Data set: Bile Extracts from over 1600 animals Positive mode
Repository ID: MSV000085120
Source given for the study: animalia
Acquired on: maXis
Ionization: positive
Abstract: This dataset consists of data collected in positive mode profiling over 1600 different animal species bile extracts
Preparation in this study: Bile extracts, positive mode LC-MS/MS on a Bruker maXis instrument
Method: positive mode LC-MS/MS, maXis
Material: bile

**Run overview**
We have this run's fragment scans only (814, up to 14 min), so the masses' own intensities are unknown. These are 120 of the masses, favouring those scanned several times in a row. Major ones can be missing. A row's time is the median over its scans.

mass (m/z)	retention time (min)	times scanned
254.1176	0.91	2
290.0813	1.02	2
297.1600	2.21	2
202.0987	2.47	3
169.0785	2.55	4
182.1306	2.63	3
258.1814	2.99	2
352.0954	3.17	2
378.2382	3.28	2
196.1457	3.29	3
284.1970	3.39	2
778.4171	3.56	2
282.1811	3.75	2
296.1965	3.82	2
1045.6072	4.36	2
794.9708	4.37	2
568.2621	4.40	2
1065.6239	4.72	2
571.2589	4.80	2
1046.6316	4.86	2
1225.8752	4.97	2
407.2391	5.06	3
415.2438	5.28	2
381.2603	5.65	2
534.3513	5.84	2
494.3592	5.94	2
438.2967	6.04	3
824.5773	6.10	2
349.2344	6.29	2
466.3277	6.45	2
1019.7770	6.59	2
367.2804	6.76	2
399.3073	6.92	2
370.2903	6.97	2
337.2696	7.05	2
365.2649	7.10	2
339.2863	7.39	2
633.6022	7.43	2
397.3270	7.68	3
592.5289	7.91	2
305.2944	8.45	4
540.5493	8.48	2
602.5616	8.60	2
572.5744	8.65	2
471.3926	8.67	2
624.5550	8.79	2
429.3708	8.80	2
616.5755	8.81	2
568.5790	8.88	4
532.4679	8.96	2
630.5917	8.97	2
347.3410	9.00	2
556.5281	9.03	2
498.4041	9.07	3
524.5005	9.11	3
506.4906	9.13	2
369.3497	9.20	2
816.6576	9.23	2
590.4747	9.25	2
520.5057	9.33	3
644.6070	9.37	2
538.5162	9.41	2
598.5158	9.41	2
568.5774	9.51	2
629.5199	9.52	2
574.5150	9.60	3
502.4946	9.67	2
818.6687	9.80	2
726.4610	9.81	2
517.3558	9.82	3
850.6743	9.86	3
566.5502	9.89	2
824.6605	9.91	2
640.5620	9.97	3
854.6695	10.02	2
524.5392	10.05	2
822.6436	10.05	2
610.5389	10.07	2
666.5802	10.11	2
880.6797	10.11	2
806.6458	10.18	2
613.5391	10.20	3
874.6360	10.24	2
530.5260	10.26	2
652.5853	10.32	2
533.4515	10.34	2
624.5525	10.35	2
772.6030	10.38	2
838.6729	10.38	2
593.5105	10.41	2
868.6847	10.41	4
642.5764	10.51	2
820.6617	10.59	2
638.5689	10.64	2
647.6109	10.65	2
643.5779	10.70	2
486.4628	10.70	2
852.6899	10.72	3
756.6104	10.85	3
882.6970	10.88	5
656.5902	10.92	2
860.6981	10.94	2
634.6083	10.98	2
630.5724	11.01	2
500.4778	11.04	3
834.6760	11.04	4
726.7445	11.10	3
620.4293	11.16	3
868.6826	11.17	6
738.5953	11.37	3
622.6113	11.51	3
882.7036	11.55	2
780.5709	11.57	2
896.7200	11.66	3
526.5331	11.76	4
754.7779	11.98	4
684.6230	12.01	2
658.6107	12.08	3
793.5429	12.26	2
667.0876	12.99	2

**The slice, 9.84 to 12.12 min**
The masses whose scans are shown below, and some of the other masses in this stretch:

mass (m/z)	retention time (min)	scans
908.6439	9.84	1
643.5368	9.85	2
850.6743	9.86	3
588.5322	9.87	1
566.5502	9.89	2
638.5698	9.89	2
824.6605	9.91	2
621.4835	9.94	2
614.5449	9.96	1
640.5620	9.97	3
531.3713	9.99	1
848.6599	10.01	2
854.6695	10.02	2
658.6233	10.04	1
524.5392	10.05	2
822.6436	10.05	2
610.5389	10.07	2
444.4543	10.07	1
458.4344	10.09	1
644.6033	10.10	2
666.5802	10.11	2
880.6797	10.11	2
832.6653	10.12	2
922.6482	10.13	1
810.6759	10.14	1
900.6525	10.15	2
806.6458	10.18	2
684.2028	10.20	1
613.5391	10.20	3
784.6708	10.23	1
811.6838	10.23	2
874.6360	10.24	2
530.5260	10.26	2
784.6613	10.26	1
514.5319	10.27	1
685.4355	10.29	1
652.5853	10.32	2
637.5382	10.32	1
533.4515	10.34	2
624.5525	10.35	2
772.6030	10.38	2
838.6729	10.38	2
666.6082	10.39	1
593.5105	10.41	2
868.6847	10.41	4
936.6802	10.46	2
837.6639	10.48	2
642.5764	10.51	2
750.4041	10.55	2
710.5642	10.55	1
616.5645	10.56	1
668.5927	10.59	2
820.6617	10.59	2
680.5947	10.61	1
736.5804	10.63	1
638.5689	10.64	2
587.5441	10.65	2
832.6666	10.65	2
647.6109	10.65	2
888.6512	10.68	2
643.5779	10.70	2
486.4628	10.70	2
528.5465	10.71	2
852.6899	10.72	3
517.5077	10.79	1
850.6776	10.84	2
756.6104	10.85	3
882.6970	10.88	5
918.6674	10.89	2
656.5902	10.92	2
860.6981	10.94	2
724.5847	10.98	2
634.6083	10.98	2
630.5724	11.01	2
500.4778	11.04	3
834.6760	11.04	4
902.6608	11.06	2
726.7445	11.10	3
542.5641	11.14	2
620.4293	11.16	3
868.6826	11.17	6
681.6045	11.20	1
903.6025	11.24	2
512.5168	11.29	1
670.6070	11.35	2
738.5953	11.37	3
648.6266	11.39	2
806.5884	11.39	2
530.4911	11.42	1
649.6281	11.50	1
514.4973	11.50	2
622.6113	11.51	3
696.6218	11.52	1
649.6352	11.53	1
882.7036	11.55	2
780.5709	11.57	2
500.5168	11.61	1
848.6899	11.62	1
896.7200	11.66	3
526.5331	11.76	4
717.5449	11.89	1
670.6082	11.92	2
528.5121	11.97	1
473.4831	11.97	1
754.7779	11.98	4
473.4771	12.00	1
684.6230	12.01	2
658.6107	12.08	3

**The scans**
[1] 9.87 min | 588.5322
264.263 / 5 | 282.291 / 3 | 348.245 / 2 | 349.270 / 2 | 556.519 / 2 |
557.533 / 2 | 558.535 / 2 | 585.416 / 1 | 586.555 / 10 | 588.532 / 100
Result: Ion formula probably C38H70NO3+. A better scan would help confirm this.

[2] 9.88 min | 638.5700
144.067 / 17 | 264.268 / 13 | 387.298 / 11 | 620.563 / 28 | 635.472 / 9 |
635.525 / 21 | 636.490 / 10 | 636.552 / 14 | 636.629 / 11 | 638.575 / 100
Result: Ion formula probably C39H76NO5+.

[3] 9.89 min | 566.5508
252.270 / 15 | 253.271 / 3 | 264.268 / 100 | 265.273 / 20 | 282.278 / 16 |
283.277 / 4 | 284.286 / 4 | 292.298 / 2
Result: Level 3: Cer 18:1;O2/18:0 | C36H71NO3 | [M+H]+.
Peaks:
- 252.270 C17H34N+
- 264.268 C18H34N+
- 282.278 C18H36NO+

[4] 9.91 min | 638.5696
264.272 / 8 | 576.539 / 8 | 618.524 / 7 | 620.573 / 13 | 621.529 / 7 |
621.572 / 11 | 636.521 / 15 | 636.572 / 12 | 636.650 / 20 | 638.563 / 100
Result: No confident formula. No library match.

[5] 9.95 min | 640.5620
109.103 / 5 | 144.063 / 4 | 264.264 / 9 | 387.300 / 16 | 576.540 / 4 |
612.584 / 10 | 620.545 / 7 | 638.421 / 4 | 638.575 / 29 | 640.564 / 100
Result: Ion formula probably C40H75NNaO3+. Another ion of the same compound would help confirm this.

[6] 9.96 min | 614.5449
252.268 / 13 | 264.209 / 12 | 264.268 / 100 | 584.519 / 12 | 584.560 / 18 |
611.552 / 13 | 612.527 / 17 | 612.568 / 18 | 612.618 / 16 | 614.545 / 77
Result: A weak lead: Cer 38:2;O2, C38H73NO3, [M+Na]+. Another ion of the same compound would help confirm this. Confidence 0.59.
Peaks:
- 252.268 C17H34N+
- 614.545 C38H73NNaO3+ precursor

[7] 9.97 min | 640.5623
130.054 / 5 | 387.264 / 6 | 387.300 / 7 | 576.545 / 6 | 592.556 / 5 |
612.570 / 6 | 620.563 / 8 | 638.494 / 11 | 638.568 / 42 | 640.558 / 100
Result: Ion formula C40H75NNaO3+; adduct and structure open. Another ion of the same compound would help confirm this.

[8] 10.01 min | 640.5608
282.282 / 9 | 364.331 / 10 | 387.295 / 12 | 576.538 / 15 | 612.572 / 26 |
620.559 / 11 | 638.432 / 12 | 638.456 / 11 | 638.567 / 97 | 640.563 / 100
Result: Ion formula C40H75NNaO3+; adduct and structure open. Another ion of the same compound would help confirm this.

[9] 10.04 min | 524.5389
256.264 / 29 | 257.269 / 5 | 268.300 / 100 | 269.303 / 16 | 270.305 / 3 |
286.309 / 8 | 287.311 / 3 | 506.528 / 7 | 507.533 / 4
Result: Ion C34H70NO2+, likely [M+H]+ of C34H69NO2; structure open. Confidence 0.96.
Peaks:
- 256.264 C16H34NO+
- 268.300 C18H38N+
- 286.309 C18H40NO+
- 506.528 C34H68NO+ (loss of H2O)

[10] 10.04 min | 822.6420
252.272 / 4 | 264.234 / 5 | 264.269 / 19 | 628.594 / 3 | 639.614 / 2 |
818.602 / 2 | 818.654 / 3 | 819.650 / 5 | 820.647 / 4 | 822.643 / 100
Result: A weak lead: HexCer 40:1;O3, C46H89NO9, [M+Na]+. A better scan would help confirm this. Confidence 0.68.
Peaks:
- 252.272 C17H34N+
- 264.234 C17H30NO+
- 822.643 C46H89NNaO9+ precursor

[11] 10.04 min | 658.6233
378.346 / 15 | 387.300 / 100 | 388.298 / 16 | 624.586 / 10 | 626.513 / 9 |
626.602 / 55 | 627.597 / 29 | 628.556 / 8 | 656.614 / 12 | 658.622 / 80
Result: Likely inorganic or metal-containing ion. A better scan would help confirm this. Confidence 0.73.

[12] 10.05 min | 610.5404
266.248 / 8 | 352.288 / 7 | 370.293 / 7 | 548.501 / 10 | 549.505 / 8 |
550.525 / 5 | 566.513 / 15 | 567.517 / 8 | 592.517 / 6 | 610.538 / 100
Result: Precursor loses C2H4O2 to 550.525. No confident formula. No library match.

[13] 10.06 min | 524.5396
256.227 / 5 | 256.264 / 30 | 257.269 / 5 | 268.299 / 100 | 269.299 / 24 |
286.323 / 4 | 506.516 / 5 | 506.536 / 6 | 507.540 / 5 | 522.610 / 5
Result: Ion C34H70NO2+, likely [M+H]+ of C34H69NO2; structure open. Confidence 0.96.
Candidates for C34H69NO2 [M+H]+, with the chance of each:
- N-[(2S,3R)-3-hydroxyoctadecan-2-yl]hexadecanamide, CCCCCCCCCCCCCCCC(=O)NC(C)C(O)CCCCCCCCCCCCCCC (0.11)
- something else (0.89)
Peaks:
- 256.227 C15H30NO2+
- 256.264 C16H34NO+
- 268.299 C18H38N+

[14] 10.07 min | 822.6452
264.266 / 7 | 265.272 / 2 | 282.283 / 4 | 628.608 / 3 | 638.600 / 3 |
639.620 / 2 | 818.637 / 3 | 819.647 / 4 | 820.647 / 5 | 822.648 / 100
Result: A weak lead: HexCer 40:1;O3, C46H89NO9, [M+Na]+. A better scan would help confirm this. Confidence 0.69.

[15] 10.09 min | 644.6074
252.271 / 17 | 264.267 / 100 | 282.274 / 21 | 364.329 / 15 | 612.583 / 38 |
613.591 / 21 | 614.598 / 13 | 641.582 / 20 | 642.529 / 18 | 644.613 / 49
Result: Precursor loses CH2O to 614.598, CH4O to 612.583. Ranked ion formulas (unconfirmed): C41H78N3O2+, score 0.45. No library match.

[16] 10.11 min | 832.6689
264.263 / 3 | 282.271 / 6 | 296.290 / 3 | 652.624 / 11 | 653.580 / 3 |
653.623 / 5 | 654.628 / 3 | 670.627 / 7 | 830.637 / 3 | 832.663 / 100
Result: Likely the lipid HexCer 42:2;O2 (C48H91NO8, [M+Na]+). Another ion of the same compound would help confirm this. Confidence 0.89.
Peaks:
- 652.624 C41H82NO4+
- 653.580 C42H78NaO3+
- 832.663 C48H91NNaO8+ precursor

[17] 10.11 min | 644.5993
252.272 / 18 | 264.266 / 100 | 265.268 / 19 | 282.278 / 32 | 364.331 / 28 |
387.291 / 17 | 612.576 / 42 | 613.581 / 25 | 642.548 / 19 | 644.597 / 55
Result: Precursor loses CH4O to 612.576. Ranked ion formulas (unconfirmed): C42H78NO3+, score 0.32. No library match.

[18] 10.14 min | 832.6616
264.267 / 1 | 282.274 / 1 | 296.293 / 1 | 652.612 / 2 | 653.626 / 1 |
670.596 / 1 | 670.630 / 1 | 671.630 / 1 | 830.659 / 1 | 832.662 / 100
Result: Lipid HexCer 42:2;O2 (C48H91NO8, [M+Na]+); chains and positions are not fixed. Another ion of the same compound would help confirm this. Confidence 0.93.
Peaks:
- 296.293 C19H38NO+
- 832.662 C48H91NNaO8+ precursor

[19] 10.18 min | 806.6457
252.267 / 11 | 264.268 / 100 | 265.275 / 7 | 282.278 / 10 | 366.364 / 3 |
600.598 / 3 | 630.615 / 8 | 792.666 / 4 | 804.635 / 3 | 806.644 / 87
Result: Ion formula C48H88NO8+; adduct and structure open. Confidence 0.98. Likely class: Sphingolipids.
Candidates for C48H89NO9 [M+H-H2O]+, with the chance of each:
- CCCCCCCCC=CCCCCCCCCCCCCCC(=O)NC(COC1OC(C(=O)O)C(O)C(O)C1O)C(O)C=CCCCCCCCCCCCCC (in silico) (0.10)
- something else (0.90)
Peaks:
- 252.267 C17H34N+
- 264.268 C18H34N+
- 282.278 C18H36NO+
- 630.615 C42H80NO2+
- 806.644 C48H88NO8+ precursor

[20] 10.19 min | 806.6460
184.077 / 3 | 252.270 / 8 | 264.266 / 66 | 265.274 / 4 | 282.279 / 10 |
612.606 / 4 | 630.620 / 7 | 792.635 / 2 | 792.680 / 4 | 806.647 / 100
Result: Ion formula C48H88NO8+; adduct and structure open. Confidence 0.98. Likely class: Sphingolipids.
Candidates for C48H89NO9 [M+H-H2O]+, with the chance of each:
- CCCCCCCCC=CCCCCCCCCCCCCCC(=O)NC(COC1OC(C(=O)O)C(O)C(O)C1O)C(O)C=CCCCCCCCCCCCCC (in silico) (0.10)
- something else (0.90)
Peaks:
- 184.077 C12H10NO+
- 252.270 C17H34N+
- 264.266 C18H34N+
- 282.279 C18H36NO+
- 612.606 C42H78NO+
- 630.620 C42H80NO2+
- 806.647 C48H88NO8+ precursor

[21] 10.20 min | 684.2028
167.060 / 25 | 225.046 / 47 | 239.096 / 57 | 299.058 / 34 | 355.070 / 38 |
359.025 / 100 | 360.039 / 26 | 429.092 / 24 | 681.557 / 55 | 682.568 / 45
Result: Likely siloxane background ion. A better scan would help confirm this. Confidence 0.91.

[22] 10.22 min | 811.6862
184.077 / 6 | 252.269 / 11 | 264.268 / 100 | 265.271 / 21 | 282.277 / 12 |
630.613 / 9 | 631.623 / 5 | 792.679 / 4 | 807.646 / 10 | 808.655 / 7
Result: Likely the lipid HexCer 42:2;O2 (C48H91NO8, [M+H]+). What was isolated is the M+1 isotope of that ion. Confidence 0.85.

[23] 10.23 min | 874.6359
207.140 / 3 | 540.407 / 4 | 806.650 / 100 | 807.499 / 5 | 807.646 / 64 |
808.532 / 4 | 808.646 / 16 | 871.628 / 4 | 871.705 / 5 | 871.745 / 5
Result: Ion formula probably C49H89NNaO10+. Another ion of the same compound would help confirm this. Confidence 0.68.

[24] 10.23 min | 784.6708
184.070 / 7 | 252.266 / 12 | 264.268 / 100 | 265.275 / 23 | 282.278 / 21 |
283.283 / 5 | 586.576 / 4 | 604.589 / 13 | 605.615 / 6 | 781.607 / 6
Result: No confident formula. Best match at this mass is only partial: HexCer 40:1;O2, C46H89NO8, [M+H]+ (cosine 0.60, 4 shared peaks).

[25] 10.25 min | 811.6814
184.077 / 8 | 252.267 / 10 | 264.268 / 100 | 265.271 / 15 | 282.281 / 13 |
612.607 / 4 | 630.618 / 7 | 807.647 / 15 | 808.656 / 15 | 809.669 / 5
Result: A weak lead: HexCer 42:2;O2, C48H91NO8, [M+H]+. What was isolated is the M+1 isotope of that ion. Confidence 0.66.

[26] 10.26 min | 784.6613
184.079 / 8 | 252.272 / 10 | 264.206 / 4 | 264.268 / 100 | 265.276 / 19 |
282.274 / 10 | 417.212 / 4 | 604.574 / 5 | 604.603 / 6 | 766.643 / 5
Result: hexosylceramide; HexCer 18:1;O2/22:0; C46H89NO8; [M+H]+.
Peaks:
- 264.268 C18H34N+
- 604.603 C40H78NO2+

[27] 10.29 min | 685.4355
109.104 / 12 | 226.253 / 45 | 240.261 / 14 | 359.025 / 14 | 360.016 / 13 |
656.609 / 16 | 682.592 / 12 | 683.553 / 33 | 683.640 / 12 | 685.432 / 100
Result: Likely siloxane background ion. A better scan would help confirm this. Confidence 0.93.

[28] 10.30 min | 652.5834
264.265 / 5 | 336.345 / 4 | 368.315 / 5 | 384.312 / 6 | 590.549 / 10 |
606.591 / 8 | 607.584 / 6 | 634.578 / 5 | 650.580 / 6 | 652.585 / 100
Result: Ion formula probably C40H78NO5+. A better scan would help confirm this.

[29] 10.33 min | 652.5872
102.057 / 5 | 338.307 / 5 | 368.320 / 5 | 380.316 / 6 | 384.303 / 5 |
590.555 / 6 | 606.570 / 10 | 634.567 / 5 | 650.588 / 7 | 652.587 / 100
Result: Ion formula probably C40H78NO5+. A better scan would help confirm this. Confidence 0.77.
Peaks:
- 102.057 C4H8NO2+
- 338.307 C21H40NO2+
- 368.320 C22H42NO3+
- 380.316 C23H42NO3+
- 590.555 C38H72NO3+ (loss of C2H6O2)
- 652.587 C40H78NO5+ precursor

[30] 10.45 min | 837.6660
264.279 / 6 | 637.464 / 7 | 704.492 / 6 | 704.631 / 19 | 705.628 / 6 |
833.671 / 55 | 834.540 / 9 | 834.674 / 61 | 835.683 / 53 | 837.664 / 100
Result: Ion formula probably C47H93N2NaO6P+. What was isolated is the M+2 isotope of that ion.

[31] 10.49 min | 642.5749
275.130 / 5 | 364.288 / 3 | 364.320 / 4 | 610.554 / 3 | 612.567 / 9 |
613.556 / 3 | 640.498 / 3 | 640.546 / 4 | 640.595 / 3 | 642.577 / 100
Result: A weak lead: Cer 42:5;O2, C42H75NO3, [M+H]+. A better scan would help confirm this. Confidence 0.66.
Peaks:
- 364.288 C22H38NO3+
- 364.320 C23H42NO2+
- 610.554 C41H72NO2+ (loss of CH4O)
- 612.567 C41H74NO2+ (loss of CH2O)
- 613.556 C41H73O3+ (loss of CH3N)
- 642.577 C42H76NO3+ precursor

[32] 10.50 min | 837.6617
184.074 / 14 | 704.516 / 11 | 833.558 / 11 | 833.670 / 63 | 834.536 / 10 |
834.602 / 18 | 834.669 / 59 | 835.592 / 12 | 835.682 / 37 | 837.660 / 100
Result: Ion formula probably C49H91NO7P+. What was isolated is the M+1 isotope of that ion.

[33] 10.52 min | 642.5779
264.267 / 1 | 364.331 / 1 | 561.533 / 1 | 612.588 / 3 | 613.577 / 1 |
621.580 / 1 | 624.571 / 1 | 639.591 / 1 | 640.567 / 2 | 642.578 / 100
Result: Ion formula probably C42H76NO3+. A better scan would help confirm this.

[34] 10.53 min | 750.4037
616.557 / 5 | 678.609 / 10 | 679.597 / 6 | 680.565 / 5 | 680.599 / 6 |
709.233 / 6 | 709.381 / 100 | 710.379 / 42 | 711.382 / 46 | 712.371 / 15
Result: Ranked ion formulas (unconfirmed): C39H60NO13+, score 0.12. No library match.

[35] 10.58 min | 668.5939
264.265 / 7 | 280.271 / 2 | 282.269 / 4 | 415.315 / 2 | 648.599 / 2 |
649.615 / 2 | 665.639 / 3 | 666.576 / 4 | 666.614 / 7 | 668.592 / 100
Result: Ion formula probably C44H78NO3+. A better scan would help confirm this.

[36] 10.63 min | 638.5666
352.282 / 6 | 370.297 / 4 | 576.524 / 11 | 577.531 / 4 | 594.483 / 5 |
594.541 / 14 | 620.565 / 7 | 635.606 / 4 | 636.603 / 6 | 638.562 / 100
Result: No confident formula. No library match.

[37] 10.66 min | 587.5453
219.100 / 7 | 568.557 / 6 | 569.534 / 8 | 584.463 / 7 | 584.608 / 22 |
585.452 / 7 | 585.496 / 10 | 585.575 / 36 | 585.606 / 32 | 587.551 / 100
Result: Likely inorganic or metal-containing ion. A better scan would help confirm this. Confidence 0.78.

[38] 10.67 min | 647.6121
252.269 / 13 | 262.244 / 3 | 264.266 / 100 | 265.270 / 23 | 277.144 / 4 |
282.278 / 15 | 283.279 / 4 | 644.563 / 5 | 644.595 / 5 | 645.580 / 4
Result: Likely the lipid Cer 42:3;O2 (C42H79NO3, [M+H]+). What was isolated is the M+1 isotope of that ion. Confidence 0.88.

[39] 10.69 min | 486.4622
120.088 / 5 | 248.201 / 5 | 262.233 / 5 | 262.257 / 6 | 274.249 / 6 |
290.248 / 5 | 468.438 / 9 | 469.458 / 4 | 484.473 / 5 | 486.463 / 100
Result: Ion formula probably C33H60NO+. A better scan would help confirm this.

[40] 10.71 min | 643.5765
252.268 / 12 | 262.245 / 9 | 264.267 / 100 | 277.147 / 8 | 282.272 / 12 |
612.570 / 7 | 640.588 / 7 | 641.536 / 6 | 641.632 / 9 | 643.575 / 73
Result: A weak lead: Cer 42:5;O2, C42H75NO3, [M+H]+. What was isolated is the M+1 isotope of that ion. Confidence 0.58.

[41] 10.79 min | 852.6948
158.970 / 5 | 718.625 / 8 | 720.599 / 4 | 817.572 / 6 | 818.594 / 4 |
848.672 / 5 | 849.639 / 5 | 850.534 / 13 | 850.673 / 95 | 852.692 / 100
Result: Ion formula probably C47H96N3NaO6P+. Another ion of the same compound would help confirm this.

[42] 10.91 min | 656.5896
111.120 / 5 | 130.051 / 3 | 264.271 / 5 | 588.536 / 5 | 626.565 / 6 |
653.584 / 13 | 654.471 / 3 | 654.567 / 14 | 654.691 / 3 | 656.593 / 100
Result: Ion formula probably C41H79NNaO3+. Another ion of the same compound would help confirm this.

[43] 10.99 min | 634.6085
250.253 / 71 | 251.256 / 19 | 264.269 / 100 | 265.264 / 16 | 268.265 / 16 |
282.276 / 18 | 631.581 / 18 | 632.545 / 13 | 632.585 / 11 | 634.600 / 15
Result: [M+H]+ of Cer 41:2;O2, C41H79NO3 (rule-based lipid annotation).
Peaks:
- 250.253 C17H32N+
- 264.269 C18H34N+
- 268.265 C17H34NO+

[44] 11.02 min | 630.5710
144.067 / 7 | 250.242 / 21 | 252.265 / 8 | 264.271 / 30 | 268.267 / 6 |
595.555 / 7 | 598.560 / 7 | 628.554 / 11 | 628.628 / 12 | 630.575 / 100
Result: Ion formula probably C39H77NNaO3+. A better scan would help confirm this.

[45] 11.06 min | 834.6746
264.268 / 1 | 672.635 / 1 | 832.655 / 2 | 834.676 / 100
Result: Ion formula probably C48H93NNaO8+.

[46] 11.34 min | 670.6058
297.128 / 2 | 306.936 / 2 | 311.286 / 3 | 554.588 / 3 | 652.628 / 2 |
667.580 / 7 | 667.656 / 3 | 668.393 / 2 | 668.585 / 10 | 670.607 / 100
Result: Ion formula probably C44H80NO3+. A better scan would help confirm this.

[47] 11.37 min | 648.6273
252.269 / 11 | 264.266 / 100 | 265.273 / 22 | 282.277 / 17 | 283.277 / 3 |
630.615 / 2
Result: The fragments point to ceramide: Cer 18:1;O2/24:1, C42H81NO3, [M+H]+. Double-bond positions are not determined.
Peaks:
- 252.269 C17H34N+
- 264.266 C18H34N+
- 282.277 C18H36NO+

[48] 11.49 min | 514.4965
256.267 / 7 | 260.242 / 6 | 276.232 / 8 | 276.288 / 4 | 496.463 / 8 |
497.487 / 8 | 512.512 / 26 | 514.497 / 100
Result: Ion formula probably C33H65NNaO+. Another ion of the same compound would help confirm this.

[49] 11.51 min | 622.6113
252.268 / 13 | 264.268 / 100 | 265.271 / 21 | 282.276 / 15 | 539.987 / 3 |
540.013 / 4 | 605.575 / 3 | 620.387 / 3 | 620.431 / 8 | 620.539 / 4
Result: Fragments are those of a ceramide. Mass fits Cer 18:1;O2/22:0, C40H79NO3, as [M+H]+.
Peaks:
- 252.268 C17H34N+
- 264.268 C18H34N+

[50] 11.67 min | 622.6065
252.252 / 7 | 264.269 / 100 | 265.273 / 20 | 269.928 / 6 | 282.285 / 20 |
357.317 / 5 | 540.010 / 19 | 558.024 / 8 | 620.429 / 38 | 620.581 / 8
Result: Likely the lipid Cer 40:1;O2 (C40H79NO3, [M+H]+). Confidence 0.80.
Peaks:
- 264.269 C18H34N+

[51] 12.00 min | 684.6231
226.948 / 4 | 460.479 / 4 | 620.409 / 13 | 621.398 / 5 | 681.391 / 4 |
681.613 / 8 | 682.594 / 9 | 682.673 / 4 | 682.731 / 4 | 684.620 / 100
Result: Ion formula probably C43H83NNaO3+. Another ion of the same compound would help confirm this.

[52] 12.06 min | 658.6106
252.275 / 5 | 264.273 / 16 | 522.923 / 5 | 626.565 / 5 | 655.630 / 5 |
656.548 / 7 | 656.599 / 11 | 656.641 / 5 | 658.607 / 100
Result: Ion formula probably C43H80NO3+. A better scan would help confirm this.

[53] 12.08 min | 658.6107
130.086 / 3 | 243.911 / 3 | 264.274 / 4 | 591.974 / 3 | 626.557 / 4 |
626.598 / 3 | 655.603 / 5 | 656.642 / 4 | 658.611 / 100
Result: Ion formula probably C43H80NO3+. A better scan would help confirm this.

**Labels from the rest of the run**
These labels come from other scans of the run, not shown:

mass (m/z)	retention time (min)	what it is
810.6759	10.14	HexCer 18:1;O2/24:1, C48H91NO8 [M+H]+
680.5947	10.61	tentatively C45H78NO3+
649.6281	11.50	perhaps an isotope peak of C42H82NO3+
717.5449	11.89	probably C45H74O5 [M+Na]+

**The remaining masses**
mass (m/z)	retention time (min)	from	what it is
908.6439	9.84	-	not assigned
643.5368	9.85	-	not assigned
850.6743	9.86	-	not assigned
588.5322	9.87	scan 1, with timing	tentatively C38H70NO3+, though it may just be [M+Na]+ of the molecule that gives 566.5502 (Cer 18:1;O2/18:0)
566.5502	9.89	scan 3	Cer 18:1;O2/18:0, C36H71NO3 [M+H]+
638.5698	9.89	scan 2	tentatively C39H76NO5+
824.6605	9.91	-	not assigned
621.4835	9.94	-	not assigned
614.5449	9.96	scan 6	tentatively Cer 38:2;O2, C38H73NO3 [M+Na]+
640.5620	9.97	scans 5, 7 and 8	tentatively C40H75NNaO3+
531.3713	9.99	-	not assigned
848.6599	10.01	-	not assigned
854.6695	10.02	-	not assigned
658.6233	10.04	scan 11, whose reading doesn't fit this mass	not assigned
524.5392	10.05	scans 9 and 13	probably C34H69NO2 [M+H]+
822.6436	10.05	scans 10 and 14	tentatively HexCer 40:1;O3, C46H89NO9 [M+Na]+
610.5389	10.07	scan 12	not assigned
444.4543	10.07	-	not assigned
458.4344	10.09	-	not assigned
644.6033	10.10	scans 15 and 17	not assigned
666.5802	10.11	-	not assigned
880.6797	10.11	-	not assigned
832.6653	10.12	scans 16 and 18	likely HexCer 42:2;O2, C48H91NO8 [M+Na]+
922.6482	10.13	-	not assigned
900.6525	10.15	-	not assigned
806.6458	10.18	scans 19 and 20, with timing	C48H88NO8+, though it may just be [M+Na]+ of the molecule that gives 784.6613 (HexCer 18:1;O2/22:0)
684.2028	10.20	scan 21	probably a siloxane background ion
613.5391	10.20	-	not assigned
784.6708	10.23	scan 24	not assigned
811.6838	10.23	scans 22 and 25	perhaps an isotope peak of C48H92NO8+
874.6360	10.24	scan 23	tentatively C49H89NNaO10+
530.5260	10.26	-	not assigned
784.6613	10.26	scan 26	HexCer 18:1;O2/22:0, C46H89NO8 [M+H]+
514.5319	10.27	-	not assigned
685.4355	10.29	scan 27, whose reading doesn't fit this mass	not assigned
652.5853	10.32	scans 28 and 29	tentatively C40H78NO5+
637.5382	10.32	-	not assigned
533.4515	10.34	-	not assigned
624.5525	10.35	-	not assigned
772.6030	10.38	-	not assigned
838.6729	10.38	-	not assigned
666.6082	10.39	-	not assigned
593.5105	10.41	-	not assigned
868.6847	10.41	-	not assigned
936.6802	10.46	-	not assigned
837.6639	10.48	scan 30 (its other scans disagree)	perhaps an isotope peak of C47H93N2NaO6P+
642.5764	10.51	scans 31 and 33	tentatively Cer 42:5;O2, C42H75NO3 [M+H]+
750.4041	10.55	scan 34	not assigned
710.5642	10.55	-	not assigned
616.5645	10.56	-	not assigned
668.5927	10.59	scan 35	tentatively C44H78NO3+
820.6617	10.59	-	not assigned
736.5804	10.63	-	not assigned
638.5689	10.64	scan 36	not assigned
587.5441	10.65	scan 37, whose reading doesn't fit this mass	not assigned
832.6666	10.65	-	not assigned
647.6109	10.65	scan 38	perhaps an isotope peak of C42H80NO3+
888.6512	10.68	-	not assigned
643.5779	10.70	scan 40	perhaps an isotope peak of C42H76NO3+
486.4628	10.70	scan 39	tentatively C33H60NO+
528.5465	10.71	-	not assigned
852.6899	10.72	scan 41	tentatively C47H96N3NaO6P+
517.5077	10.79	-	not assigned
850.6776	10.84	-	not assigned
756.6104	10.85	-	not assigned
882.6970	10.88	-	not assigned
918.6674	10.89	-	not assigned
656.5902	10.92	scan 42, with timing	probably [M+Na]+ of the molecule that gives 634.6083 (Cer 41:2;O2)
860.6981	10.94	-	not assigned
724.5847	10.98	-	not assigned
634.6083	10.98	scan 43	Cer 41:2;O2, C41H79NO3 [M+H]+
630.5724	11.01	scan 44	tentatively C39H77NNaO3+
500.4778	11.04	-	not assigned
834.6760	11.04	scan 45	tentatively C48H93NNaO8+
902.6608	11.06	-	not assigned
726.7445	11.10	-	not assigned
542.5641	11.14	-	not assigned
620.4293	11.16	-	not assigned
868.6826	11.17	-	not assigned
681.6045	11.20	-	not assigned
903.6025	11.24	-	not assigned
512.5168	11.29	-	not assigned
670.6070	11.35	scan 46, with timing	tentatively C44H80NO3+, though it may just be [M+Na]+ of the molecule that gives 648.6266 (Cer 18:1;O2/24:1)
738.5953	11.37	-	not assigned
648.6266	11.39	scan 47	Cer 18:1;O2/24:1, C42H81NO3 [M+H]+
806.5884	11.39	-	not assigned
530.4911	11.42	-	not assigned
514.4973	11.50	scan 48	tentatively C33H65NNaO+
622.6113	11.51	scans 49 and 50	Cer 18:1;O2/22:0, C40H79NO3 [M+H]+
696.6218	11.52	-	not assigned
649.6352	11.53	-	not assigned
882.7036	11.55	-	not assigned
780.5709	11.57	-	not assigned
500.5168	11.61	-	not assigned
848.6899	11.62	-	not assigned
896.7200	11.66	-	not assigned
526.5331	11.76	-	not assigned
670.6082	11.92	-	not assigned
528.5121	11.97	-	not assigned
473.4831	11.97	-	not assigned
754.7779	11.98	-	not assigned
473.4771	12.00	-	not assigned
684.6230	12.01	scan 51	tentatively C43H83NNaO3+
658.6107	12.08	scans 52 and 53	tentatively C43H80NO3+

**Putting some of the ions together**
- At 10.98 min, 2 masses probably come from one molecule, Cer 41:2;O2 (C41H79NO3): 634.6083 [M+H]+ and 656.5902 [M+Na]+.